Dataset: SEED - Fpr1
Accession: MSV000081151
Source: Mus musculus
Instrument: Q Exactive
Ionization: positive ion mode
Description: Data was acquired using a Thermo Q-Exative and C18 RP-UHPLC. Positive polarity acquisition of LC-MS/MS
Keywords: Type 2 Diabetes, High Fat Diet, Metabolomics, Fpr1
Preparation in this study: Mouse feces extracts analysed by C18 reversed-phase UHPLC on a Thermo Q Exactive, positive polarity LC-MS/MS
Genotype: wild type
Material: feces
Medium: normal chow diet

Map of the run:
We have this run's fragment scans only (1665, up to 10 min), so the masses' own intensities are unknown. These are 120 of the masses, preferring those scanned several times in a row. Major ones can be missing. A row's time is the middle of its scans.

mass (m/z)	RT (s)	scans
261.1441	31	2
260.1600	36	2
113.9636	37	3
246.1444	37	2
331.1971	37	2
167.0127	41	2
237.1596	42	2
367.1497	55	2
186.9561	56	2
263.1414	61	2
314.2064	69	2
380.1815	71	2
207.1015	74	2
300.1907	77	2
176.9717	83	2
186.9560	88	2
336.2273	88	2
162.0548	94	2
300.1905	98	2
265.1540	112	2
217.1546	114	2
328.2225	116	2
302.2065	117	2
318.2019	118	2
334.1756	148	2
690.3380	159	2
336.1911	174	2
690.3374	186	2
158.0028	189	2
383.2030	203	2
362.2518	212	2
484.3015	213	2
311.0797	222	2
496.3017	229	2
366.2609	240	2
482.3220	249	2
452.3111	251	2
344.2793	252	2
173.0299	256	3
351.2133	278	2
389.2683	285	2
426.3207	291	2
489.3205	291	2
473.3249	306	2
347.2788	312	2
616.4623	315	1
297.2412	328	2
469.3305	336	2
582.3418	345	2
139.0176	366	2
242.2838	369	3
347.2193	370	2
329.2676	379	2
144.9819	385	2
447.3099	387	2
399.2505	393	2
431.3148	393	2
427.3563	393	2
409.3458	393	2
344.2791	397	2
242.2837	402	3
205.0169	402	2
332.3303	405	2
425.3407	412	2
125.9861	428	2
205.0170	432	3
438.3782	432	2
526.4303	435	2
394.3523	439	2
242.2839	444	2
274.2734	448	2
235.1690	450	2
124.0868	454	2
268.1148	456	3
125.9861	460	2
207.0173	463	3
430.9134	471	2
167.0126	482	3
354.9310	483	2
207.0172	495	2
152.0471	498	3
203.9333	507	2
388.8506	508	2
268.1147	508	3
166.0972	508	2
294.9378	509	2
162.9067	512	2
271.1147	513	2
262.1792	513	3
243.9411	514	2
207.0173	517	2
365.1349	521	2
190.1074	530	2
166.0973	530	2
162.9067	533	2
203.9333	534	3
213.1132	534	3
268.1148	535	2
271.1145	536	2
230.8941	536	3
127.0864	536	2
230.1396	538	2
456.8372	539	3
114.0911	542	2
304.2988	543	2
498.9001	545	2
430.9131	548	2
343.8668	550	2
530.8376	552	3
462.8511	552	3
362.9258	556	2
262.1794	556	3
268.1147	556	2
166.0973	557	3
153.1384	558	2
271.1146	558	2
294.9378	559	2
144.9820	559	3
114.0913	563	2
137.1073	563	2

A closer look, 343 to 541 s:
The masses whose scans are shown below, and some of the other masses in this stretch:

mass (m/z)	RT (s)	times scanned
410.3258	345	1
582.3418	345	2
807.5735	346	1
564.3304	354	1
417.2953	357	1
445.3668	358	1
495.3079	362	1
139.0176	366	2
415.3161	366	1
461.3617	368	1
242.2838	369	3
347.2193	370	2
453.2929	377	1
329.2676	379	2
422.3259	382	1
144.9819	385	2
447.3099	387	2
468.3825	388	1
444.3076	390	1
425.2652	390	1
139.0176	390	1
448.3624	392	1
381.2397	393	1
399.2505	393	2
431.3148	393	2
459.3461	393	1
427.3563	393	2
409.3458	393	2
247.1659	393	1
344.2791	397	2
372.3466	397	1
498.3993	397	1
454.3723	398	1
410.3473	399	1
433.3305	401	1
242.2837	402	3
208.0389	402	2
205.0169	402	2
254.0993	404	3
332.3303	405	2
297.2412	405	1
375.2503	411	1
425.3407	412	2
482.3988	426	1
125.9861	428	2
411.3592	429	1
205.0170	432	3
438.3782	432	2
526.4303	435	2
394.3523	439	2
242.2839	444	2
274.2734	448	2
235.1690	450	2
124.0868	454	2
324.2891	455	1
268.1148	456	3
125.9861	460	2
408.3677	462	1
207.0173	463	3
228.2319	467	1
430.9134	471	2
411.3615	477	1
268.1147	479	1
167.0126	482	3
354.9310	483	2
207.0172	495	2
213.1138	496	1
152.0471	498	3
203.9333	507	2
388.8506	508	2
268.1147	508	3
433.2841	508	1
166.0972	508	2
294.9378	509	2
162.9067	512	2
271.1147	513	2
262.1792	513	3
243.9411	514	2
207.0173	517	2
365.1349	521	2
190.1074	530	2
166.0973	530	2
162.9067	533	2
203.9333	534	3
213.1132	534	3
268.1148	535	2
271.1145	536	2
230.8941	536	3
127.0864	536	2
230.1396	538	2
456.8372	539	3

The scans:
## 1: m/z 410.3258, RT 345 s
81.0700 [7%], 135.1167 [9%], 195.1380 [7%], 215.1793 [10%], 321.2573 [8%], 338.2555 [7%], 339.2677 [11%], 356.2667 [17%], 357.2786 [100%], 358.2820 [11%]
Tentative: Deoxycholic acid (C24H40O4, [M+NH4]+), CC(CCC(=O)O)C1CCC2C3CCC4CC(O)CCC4(C)C3CC(O)C12C, or a close isomer. The spectrum does not separate it from ChenoDeoxyCholic acid (CC(CCC(=O)O)C1CCC2C3C(O)CC4CC(O)CCC4(C)C3CCC12C).
Peak formulas, by exact mass: 81.0700 C6H9+; 135.1167 C10H15+; 195.1380 C12H19O2+; 215.1793 C16H23+; 321.2573 C24H33+; 339.2677 C24H35O+; 357.2786 C24H37O2+ (loss of 2 H2O + NH3)

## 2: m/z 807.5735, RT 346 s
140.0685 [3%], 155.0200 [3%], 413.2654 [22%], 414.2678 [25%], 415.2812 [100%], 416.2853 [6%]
Appears at about the same time as scan 1, and together they fit one molecule, C24H40O4, as [M+NH4]+ there and [2M+Na]+ here. So this ion is probably C48H80NaO8+.
Peak formulas, by exact mass: 413.2654 C24H38NaO4+; 415.2812 C24H40NaO4+

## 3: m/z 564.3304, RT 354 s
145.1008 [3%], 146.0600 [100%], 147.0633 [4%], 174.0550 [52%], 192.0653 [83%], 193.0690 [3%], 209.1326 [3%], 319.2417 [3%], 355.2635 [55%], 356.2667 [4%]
Likely formula C34H45NO6 ([M+H]+, ion C34H46NO6+). (p = 0.93).
Chance of each structure for C34H45NO6 [M+H]+: CC(CCC(=O)O)C1CCC2C3C(=O)CC4CC(OC(=O)CC5C(=O)Nc6ccccc65)CCC4(C)C3CCC12C (in silico) 14%; CC(CCC(=O)O)C1CCC2C3CCC4CC(OC(=O)CC5C(=O)Nc6ccccc65)CCC4(C)C3CC(=O)C12C (in silico) 5%; other 81%
Peak formulas, by exact mass: 146.0600 C9H8NO+; 174.0550 C10H8NO2+; 192.0653 C10H10NO3+; 355.2635 C24H35O2+

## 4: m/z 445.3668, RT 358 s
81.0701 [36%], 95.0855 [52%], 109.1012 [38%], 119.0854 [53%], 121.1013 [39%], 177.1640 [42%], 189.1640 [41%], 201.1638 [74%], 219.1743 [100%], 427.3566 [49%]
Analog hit: Allobetulin | CC1(C)CCC23CCC4(C)C(CCC5C6(C)CCC(O)C(C)(C)C6CCC54C)C2C1OC3 | [M+H]+ | delta +1.9793 | +O -CH2. So [M+H]+ of C29H48O3. The formula is firmer than the structure.
Peak formulas, by exact mass: 81.0701 C6H9+; 95.0855 C7H11+; 109.1012 C8H13+; 119.0854 C9H11+; 121.1013 C9H13+; 177.1640 C13H21+; 189.1640 C14H21+; 201.1638 C15H21+; 219.1743 C15H23O+; 427.3566 C29H47O2+ (loss of H2O)

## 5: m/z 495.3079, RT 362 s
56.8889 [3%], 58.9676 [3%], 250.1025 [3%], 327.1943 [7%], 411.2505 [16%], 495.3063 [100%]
Ion formula C29H44NaO5+; adduct and structure open. This ion alone may not settle the call. (p = 0.93).
Peak formulas, by exact mass: 411.2505 C24H36NaO4+ (loss of C5H8O); 495.3063 precursor

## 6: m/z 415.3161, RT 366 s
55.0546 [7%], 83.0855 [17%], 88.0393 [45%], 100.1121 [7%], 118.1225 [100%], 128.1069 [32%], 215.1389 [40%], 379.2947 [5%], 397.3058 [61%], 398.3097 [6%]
Level 4: C22H42N2O5 | [M+H]+.
Peak formulas, by exact mass: 55.0546 C4H7+; 83.0855 C6H11+; 88.0393 C3H6NO2+; 100.1121 C6H14N+; 118.1225 C6H16NO+; 128.1069 C7H14NO+; 215.1389 C10H19N2O3+; 379.2947 C22H39N2O3+ (loss of 2 H2O); 397.3058 C22H41N2O4+ (loss of H2O)

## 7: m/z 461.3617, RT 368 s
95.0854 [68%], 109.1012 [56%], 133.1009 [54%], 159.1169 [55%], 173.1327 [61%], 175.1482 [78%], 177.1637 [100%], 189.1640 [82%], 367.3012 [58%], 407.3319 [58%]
Level 3: related to the [M+H-H2O]+ ion of Panaxatriol, CC1(C)CCCC(C)(C2CCC3(C)C2C(O)CC2C4(C)CCC(O)C(C)(C)C4C(O)CC23C)O1, with +O -CH2 (+1.9793 Da). Ion formula C29H49O4+. The formula is firmer than the structure.
Peak formulas, by exact mass: 95.0854 C7H11+; 109.1012 C8H13+; 133.1009 C10H13+; 159.1169 C12H15+; 173.1327 C13H17+; 175.1482 C13H19+; 177.1637 C13H21+; 189.1640 C14H21+; 407.3319 C29H43O+ (loss of 3 H2O)

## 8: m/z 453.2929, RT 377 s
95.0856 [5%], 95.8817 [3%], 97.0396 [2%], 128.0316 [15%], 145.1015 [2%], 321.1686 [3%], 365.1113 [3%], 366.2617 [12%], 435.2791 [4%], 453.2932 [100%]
Likely formula C22H42N2O6 ([M+Na]+, ion C22H42N2NaO6+). (p = 0.93).
Chance of each structure for C22H42N2O6 [M+Na]+: N-3-hydroxy-13-methyl-hexadecanoyl glycyl-serine, CC(C)CCCCCCCCCCCC(O)CC(=O)NCC(=O)NC(CO)C(=O)O 9%; CCCCCCCCCCCCCCCC(=O)NC(CO)C(=O)NC(CO)C(=O)O (in silico) 4%; other 87%
Peak formulas, by exact mass: 95.0856 C7H11+; 97.0396 C4H5N2O+; 128.0316 C3H7NNaO3+; 145.1015 C11H13+; 321.1686 C16H26NaO5+; 366.2617 C19H37NNaO4+ (loss of C3H5NO2); 453.2932 precursor

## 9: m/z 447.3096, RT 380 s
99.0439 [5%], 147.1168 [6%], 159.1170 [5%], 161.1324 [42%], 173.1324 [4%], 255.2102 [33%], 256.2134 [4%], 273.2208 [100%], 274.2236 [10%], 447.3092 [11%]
Ion formula C27H43O5+; adduct and structure open. (p = 1.00). Likely class: Steroids and steroid derivatives.
Peak formulas, by exact mass: 99.0439 C5H7O2+; 147.1168 C11H15+; 159.1170 C12H15+; 161.1324 C12H17+; 255.2102 C19H27+; 273.2208 C19H29O+; 447.3092 precursor

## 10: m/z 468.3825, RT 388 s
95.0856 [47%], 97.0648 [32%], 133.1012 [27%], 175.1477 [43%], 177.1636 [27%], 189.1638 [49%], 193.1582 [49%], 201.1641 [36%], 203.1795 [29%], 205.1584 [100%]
Ion formula C31H50NO2+; adduct and structure open. This ion alone may not settle the call. (p = 0.95).
Peak formulas, by exact mass: 95.0856 C7H11+; 97.0648 C6H9O+; 133.1012 C10H13+; 175.1477 C13H19+; 177.1636 C13H21+; 189.1638 C14H21+; 193.1582 C13H21O+; 201.1641 C15H21+; 203.1795 C15H23+; 205.1584 C14H21O+

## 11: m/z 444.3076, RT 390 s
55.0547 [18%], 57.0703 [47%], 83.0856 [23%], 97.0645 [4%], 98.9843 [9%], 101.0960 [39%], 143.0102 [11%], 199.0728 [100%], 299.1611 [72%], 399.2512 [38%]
Likely formula C20H43O7P ([M+NH4]+, ion C20H47NO7P+). (p = 0.87). Likely class: Organic phosphoric acids and derivatives.
Peak formulas, by exact mass: 55.0547 C4H7+; 57.0703 C4H9+; 83.0856 C6H11+; 97.0645 C6H9O+; 98.9843 H4O4P+; 101.0960 C6H13O+; 143.0102 C2H8O5P+; 199.0728 C6H16O5P+; 299.1611 C12H28O6P+; 399.2512 C18H40O7P+ (loss of C2H7N)

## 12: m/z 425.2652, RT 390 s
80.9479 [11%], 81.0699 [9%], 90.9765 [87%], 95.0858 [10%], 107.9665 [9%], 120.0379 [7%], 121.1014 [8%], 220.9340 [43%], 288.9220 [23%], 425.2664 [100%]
Ion formula C25H38NaO4+; adduct and structure open. A better scan would help confirm this. Much of the strong signal is not assigned to this ion.

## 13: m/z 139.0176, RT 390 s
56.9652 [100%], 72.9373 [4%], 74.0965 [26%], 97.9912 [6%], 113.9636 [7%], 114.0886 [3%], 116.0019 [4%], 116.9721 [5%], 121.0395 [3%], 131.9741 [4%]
Likely inorganic or metal-containing ion. (p = 0.80)

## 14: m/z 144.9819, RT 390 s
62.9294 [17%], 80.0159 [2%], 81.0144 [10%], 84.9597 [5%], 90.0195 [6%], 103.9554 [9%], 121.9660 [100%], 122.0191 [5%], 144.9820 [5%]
Likely inorganic or metal-containing ion. (p = 0.80)

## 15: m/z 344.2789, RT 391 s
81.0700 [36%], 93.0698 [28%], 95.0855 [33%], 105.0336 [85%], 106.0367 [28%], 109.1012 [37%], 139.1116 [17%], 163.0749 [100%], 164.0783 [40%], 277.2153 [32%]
Ion formula C19H38NO4+; adduct and structure open. A better scan would help confirm this. (p = 0.98).
Peak formulas, by exact mass: 81.0700 C6H9+; 93.0698 C7H9+; 95.0855 C7H11+; 105.0336 C7H5O+; 109.1012 C8H13+; 139.1116 C9H15O+; 163.0749 C10H11O2+; 277.2153 C18H29O2+

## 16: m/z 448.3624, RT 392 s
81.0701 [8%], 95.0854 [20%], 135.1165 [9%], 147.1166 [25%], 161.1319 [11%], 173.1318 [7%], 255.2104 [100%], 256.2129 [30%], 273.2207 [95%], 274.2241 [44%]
Ion formula C24H50NO6+; adduct and structure open. A better scan would help confirm this. Much of the strong signal is not assigned to this ion.

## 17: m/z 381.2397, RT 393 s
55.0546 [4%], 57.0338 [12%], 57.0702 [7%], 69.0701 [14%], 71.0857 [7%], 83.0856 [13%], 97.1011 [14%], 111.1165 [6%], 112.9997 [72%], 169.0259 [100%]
Best ion formula, uncertain: C18H38O6P+. This ion alone may not settle the call. (p = 0.69).
Peak formulas, by exact mass: 57.0338 C3H5O+; 57.0702 C4H9+; 69.0701 C5H9+; 71.0857 C5H11+; 83.0856 C6H11+; 97.1011 C7H13+; 111.1165 C8H15+; 112.9997 CH6O4P+; 169.0259 C4H10O5P+

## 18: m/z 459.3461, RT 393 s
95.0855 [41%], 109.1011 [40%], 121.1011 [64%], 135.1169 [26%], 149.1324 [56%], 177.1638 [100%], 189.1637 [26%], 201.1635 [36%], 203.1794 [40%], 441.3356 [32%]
Likely formula C29H46O4 ([M+H]+, ion C29H47O4+). (p = 0.95).
Peak formulas, by exact mass: 95.0855 C7H11+; 109.1011 C8H13+; 121.1011 C9H13+; 135.1169 C10H15+; 149.1324 C11H17+; 177.1638 C13H21+; 189.1637 C14H21+; 201.1635 C15H21+; 203.1794 C15H23+; 441.3356 C29H45O3+ (loss of H2O)

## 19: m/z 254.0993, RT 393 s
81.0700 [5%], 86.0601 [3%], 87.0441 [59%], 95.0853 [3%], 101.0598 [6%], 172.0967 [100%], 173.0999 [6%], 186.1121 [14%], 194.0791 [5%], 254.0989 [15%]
Tentatively 2-[acetyl(2-acetyloxyethyl)amino]ethyl acetate, CC(=O)OCCN(CCOC(C)=O)C(C)=O (C10H17NO5, [M+Na]+). (p = 0.65).
Chance of each structure for C10H17NO5 [M+Na]+: 2-[acetyl(2-acetyloxyethyl)amino]ethyl acetate, CC(=O)OCCN(CCOC(C)=O)C(C)=O 65%; other 35%
Peak formulas, by exact mass: 81.0700 C6H9+; 87.0441 C4H7O2+; 101.0598 C5H9O2+; 172.0967 C8H14NO3+ (loss of C2H3NaO2); 186.1121 C9H16NO3+ (loss of CHNaO2); 194.0791 C8H13NNaO3+ (loss of C2H4O2); 254.0989 precursor

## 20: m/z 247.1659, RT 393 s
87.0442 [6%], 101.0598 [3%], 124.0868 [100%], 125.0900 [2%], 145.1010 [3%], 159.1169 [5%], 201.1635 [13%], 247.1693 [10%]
Best ion formula, uncertain: C16H23O2+.

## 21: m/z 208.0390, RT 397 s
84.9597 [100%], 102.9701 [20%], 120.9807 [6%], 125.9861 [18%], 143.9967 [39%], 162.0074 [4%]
Probably not a sample metabolite as such: calcium adduct ion, CaC7H10N3O2+. (p = 0.80)

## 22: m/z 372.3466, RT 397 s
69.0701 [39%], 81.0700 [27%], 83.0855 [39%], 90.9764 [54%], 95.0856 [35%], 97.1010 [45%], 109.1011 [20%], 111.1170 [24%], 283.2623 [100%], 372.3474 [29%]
Likely formula C22H42O3 ([M+NH4]+, ion C22H46NO3+). (p = 0.71).
Chance of each structure for C22H42O3 [M+NH4]+: 6-heptadecyl-4-hydroxyoxan-2-one, CCCCCCCCCCCCCCCCCC1CC(O)CC(=O)O1 10%; other 90%
Peak formulas, by exact mass: 69.0701 C5H9+; 81.0700 C6H9+; 83.0855 C6H11+; 95.0856 C7H11+; 97.1010 C7H13+; 109.1011 C8H13+; 111.1170 C8H15+; 283.2623 C18H35O2+ (loss of C4H11NO); 372.3474 precursor

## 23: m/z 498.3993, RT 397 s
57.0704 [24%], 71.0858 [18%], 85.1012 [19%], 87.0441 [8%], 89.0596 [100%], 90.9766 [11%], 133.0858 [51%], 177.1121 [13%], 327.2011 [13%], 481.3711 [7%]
[M+NH4]+ of C25H52O8; a weak lead is CCCCCCCCCCCOCCOCCOCCOCCOCCOCCOCCO or something close to it. (p = 0.69). Likely class: Organooxygen compounds.
Peak formulas, by exact mass: 57.0704 C4H9+; 71.0858 C5H11+; 85.1012 C6H13+; 87.0441 C4H7O2+; 89.0596 C4H9O2+; 133.0858 C6H13O3+; 177.1121 C8H17O4+; 327.2011 C14H31O8+; 481.3711 C25H53O8+ (loss of NH3)

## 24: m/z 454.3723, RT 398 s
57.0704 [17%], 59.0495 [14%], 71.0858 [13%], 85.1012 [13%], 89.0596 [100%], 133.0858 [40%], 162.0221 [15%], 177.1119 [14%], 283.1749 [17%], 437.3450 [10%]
[M+NH4]+ of C23H48O7; a weak lead is CCCCCCCCCCCOCCOCCOCCOCCOCCOCCO or something close to it. (p = 0.65). Likely class: Organooxygen compounds.
Peak formulas, by exact mass: 57.0704 C4H9+; 59.0495 C3H7O+; 71.0858 C5H11+; 85.1012 C6H13+; 89.0596 C4H9O2+; 133.0858 C6H13O3+; 177.1119 C8H17O4+; 283.1749 C12H27O7+; 437.3450 C23H49O7+ (loss of NH3)

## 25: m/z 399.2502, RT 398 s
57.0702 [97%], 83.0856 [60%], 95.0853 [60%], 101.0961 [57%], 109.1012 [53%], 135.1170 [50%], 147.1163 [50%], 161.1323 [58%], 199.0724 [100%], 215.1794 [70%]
Best ion formula, uncertain: C23H36NaO4+. (p = 0.86).
Peak formulas, by exact mass: 57.0702 C4H9+; 83.0856 C6H11+; 95.0853 C7H11+; 101.0961 C6H13O+; 109.1012 C8H13+; 135.1170 C10H15+; 147.1163 C11H15+; 161.1323 C12H17+; 199.0724 C11H12NaO2+; 215.1794 C16H23+

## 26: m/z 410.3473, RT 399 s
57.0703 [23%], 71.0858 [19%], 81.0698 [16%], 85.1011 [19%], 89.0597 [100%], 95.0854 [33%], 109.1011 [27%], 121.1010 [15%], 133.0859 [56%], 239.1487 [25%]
Best ion formula, uncertain: C29H45O+. The selected precursor is its M+1 isotope peak. (p = 0.74)

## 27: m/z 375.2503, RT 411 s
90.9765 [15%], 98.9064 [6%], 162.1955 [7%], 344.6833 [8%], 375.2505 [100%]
Best ion formula, uncertain: C21H36NaO4+.

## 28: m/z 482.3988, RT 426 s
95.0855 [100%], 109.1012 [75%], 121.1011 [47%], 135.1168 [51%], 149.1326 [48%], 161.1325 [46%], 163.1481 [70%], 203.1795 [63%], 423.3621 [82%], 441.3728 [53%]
Best ion formula, uncertain: C32H52NO2+. This ion alone may not settle the call. (p = 0.71).
Peak formulas, by exact mass: 95.0855 C7H11+; 109.1012 C8H13+; 121.1011 C9H13+; 135.1168 C10H15+; 149.1326 C11H17+; 161.1325 C12H17+; 163.1481 C12H19+; 203.1795 C15H23+; 423.3621 C30H47O+ (loss of C2H5NO); 441.3728 C30H49O2+ (loss of C2H3N)

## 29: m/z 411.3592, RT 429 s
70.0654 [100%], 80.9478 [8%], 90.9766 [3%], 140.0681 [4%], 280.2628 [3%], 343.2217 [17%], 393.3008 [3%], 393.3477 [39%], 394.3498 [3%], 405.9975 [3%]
Mass differences fit H2O to 393.3477. Ranked ion formulas (unconfirmed): C24H47N2O3+ 0.57. Top candidate: [M+H]+ of C24H46N2O3. If C24H47N2O3+: peaks explained: 393.3477 C24H45N2O2+, 70.0654 C4H8N+. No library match.

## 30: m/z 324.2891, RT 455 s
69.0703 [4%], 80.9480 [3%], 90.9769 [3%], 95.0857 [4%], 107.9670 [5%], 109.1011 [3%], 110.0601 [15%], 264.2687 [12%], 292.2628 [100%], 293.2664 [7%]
Likely formula C20H37NO2 ([M+H]+, ion C20H38NO2+). (p = 0.86).
Peak formulas, by exact mass: 95.0857 C7H11+; 110.0601 C6H8NO+; 264.2687 C18H34N+ (loss of C2H4O2); 292.2628 C19H34NO+ (loss of CH4O)

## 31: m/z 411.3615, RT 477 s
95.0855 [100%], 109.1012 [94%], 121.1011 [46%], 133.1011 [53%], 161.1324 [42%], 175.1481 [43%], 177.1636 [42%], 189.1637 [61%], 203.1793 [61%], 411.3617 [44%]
Level 3: related to the [M+H-H2O]+ ion of Katonic acid methyl ester, COC(=O)C1(C)CCC2(C)CCC3(C)C(=CCC4C5(C)CCC(O)C(C)(C)C5CCC43C)C2C1, with -C2H2O (-42.0106 Da). Ion formula C29H47O+. Treat the relationship as a lead only.
Peak formulas, by exact mass: 95.0855 C7H11+; 109.1012 C8H13+; 121.1011 C9H13+; 133.1011 C10H13+; 161.1324 C12H17+; 175.1481 C13H19+; 177.1636 C13H21+; 189.1637 C14H21+; 203.1793 C15H23+; 411.3617 precursor

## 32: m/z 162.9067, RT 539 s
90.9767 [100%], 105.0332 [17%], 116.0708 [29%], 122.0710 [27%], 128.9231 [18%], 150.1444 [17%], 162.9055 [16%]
Likely inorganic or metal-containing ion. A better scan would help confirm this. (p = 0.78)

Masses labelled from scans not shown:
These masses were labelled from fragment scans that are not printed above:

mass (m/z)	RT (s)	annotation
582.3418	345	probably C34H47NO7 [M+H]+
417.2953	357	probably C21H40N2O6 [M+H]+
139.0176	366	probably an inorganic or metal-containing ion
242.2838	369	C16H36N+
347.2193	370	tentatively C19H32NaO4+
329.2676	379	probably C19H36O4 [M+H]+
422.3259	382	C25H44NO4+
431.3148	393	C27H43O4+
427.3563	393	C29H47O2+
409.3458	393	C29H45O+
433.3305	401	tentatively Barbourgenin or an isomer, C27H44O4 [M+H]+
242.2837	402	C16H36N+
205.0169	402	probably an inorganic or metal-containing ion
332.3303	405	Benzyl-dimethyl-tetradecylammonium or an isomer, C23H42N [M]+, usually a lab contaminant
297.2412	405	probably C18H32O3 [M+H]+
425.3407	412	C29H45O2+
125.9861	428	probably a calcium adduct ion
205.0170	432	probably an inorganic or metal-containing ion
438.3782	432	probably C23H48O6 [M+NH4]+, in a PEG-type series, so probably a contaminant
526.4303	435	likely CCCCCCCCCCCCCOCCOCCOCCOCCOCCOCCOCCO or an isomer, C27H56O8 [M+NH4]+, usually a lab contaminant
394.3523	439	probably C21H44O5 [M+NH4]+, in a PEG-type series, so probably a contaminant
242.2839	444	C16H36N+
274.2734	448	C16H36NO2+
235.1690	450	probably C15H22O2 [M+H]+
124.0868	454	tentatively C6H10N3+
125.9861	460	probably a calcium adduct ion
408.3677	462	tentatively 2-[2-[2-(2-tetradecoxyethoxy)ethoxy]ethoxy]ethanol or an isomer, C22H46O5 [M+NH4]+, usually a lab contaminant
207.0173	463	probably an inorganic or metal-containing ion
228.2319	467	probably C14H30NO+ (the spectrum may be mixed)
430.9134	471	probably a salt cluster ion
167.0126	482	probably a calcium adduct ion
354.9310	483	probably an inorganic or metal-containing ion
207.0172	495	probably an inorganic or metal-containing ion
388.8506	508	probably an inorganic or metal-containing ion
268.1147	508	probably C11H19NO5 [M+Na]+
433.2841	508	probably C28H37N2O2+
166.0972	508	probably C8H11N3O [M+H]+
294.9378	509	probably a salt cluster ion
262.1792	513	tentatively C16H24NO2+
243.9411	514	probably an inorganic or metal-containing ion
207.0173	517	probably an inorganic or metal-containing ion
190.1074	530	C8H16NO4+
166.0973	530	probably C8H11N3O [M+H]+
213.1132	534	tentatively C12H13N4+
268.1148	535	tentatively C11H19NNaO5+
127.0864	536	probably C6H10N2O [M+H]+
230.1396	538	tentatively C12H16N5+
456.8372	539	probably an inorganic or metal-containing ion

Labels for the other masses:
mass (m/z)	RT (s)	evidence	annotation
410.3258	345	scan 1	tentatively Deoxycholic acid or an isomer, C24H40O4 [M+NH4]+
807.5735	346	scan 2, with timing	probably [2M+Na]+ of the molecule that gives 410.3258 (tentatively Deoxycholic acid or an isomer)
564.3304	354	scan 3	probably C34H45NO6 [M+H]+
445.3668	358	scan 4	probably C29H48O3 [M+H]+
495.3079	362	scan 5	probably C29H44NaO5+
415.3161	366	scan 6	probably C22H42N2O5 [M+H]+
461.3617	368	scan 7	C29H49O4+
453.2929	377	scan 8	probably C22H42N2O6 [M+Na]+
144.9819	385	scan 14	probably an inorganic or metal-containing ion
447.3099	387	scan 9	C27H43O5+
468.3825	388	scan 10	probably C31H50NO2+
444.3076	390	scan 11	probably C20H43O7P [M+NH4]+
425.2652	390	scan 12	probably C25H38NaO4+ (the spectrum may be mixed)
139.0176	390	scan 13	probably an inorganic or metal-containing ion
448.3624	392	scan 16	probably C24H50NO6+ (the spectrum may be mixed)
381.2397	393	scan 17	tentatively C18H38O6P+
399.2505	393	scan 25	tentatively C23H36NaO4+
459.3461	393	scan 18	probably C29H46O4 [M+H]+
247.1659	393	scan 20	tentatively C16H23O2+
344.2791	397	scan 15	probably C19H38NO4+
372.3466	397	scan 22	probably C22H42O3 [M+NH4]+
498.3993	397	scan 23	tentatively CCCCCCCCCCCOCCOCCOCCOCCOCCOCCOCCO or an isomer, C25H52O8 [M+NH4]+, usually a lab contaminant
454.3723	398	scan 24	tentatively CCCCCCCCCCCOCCOCCOCCOCCOCCOCCO or an isomer, C23H48O7 [M+NH4]+, usually a lab contaminant
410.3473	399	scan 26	perhaps an isotope peak of C29H45O+
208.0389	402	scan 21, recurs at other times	probably a calcium adduct ion (perhaps background, or a peak's tail)
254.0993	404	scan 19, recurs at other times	tentatively 2-[acetyl(2-acetyloxyethyl)amino]ethyl acetate, C10H17NO5 [M+Na]+, usually a lab contaminant (perhaps background, or a peak's tail)
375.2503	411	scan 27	tentatively C21H36NaO4+
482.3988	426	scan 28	tentatively C32H52NO2+
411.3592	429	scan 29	unknown
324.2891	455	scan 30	probably C20H37NO2 [M+H]+
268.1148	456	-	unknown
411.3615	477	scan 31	C29H47O+
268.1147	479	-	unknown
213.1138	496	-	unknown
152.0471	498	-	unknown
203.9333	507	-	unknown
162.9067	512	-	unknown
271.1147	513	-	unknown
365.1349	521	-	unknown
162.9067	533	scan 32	probably an inorganic or metal-containing ion
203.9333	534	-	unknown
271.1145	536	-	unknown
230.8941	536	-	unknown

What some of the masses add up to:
- At 345 s, 2 masses probably come from one molecule, tentatively Deoxycholic acid or an isomer (C24H40O4): 410.3258 [M+NH4]+ and 807.5735 [2M+Na]+.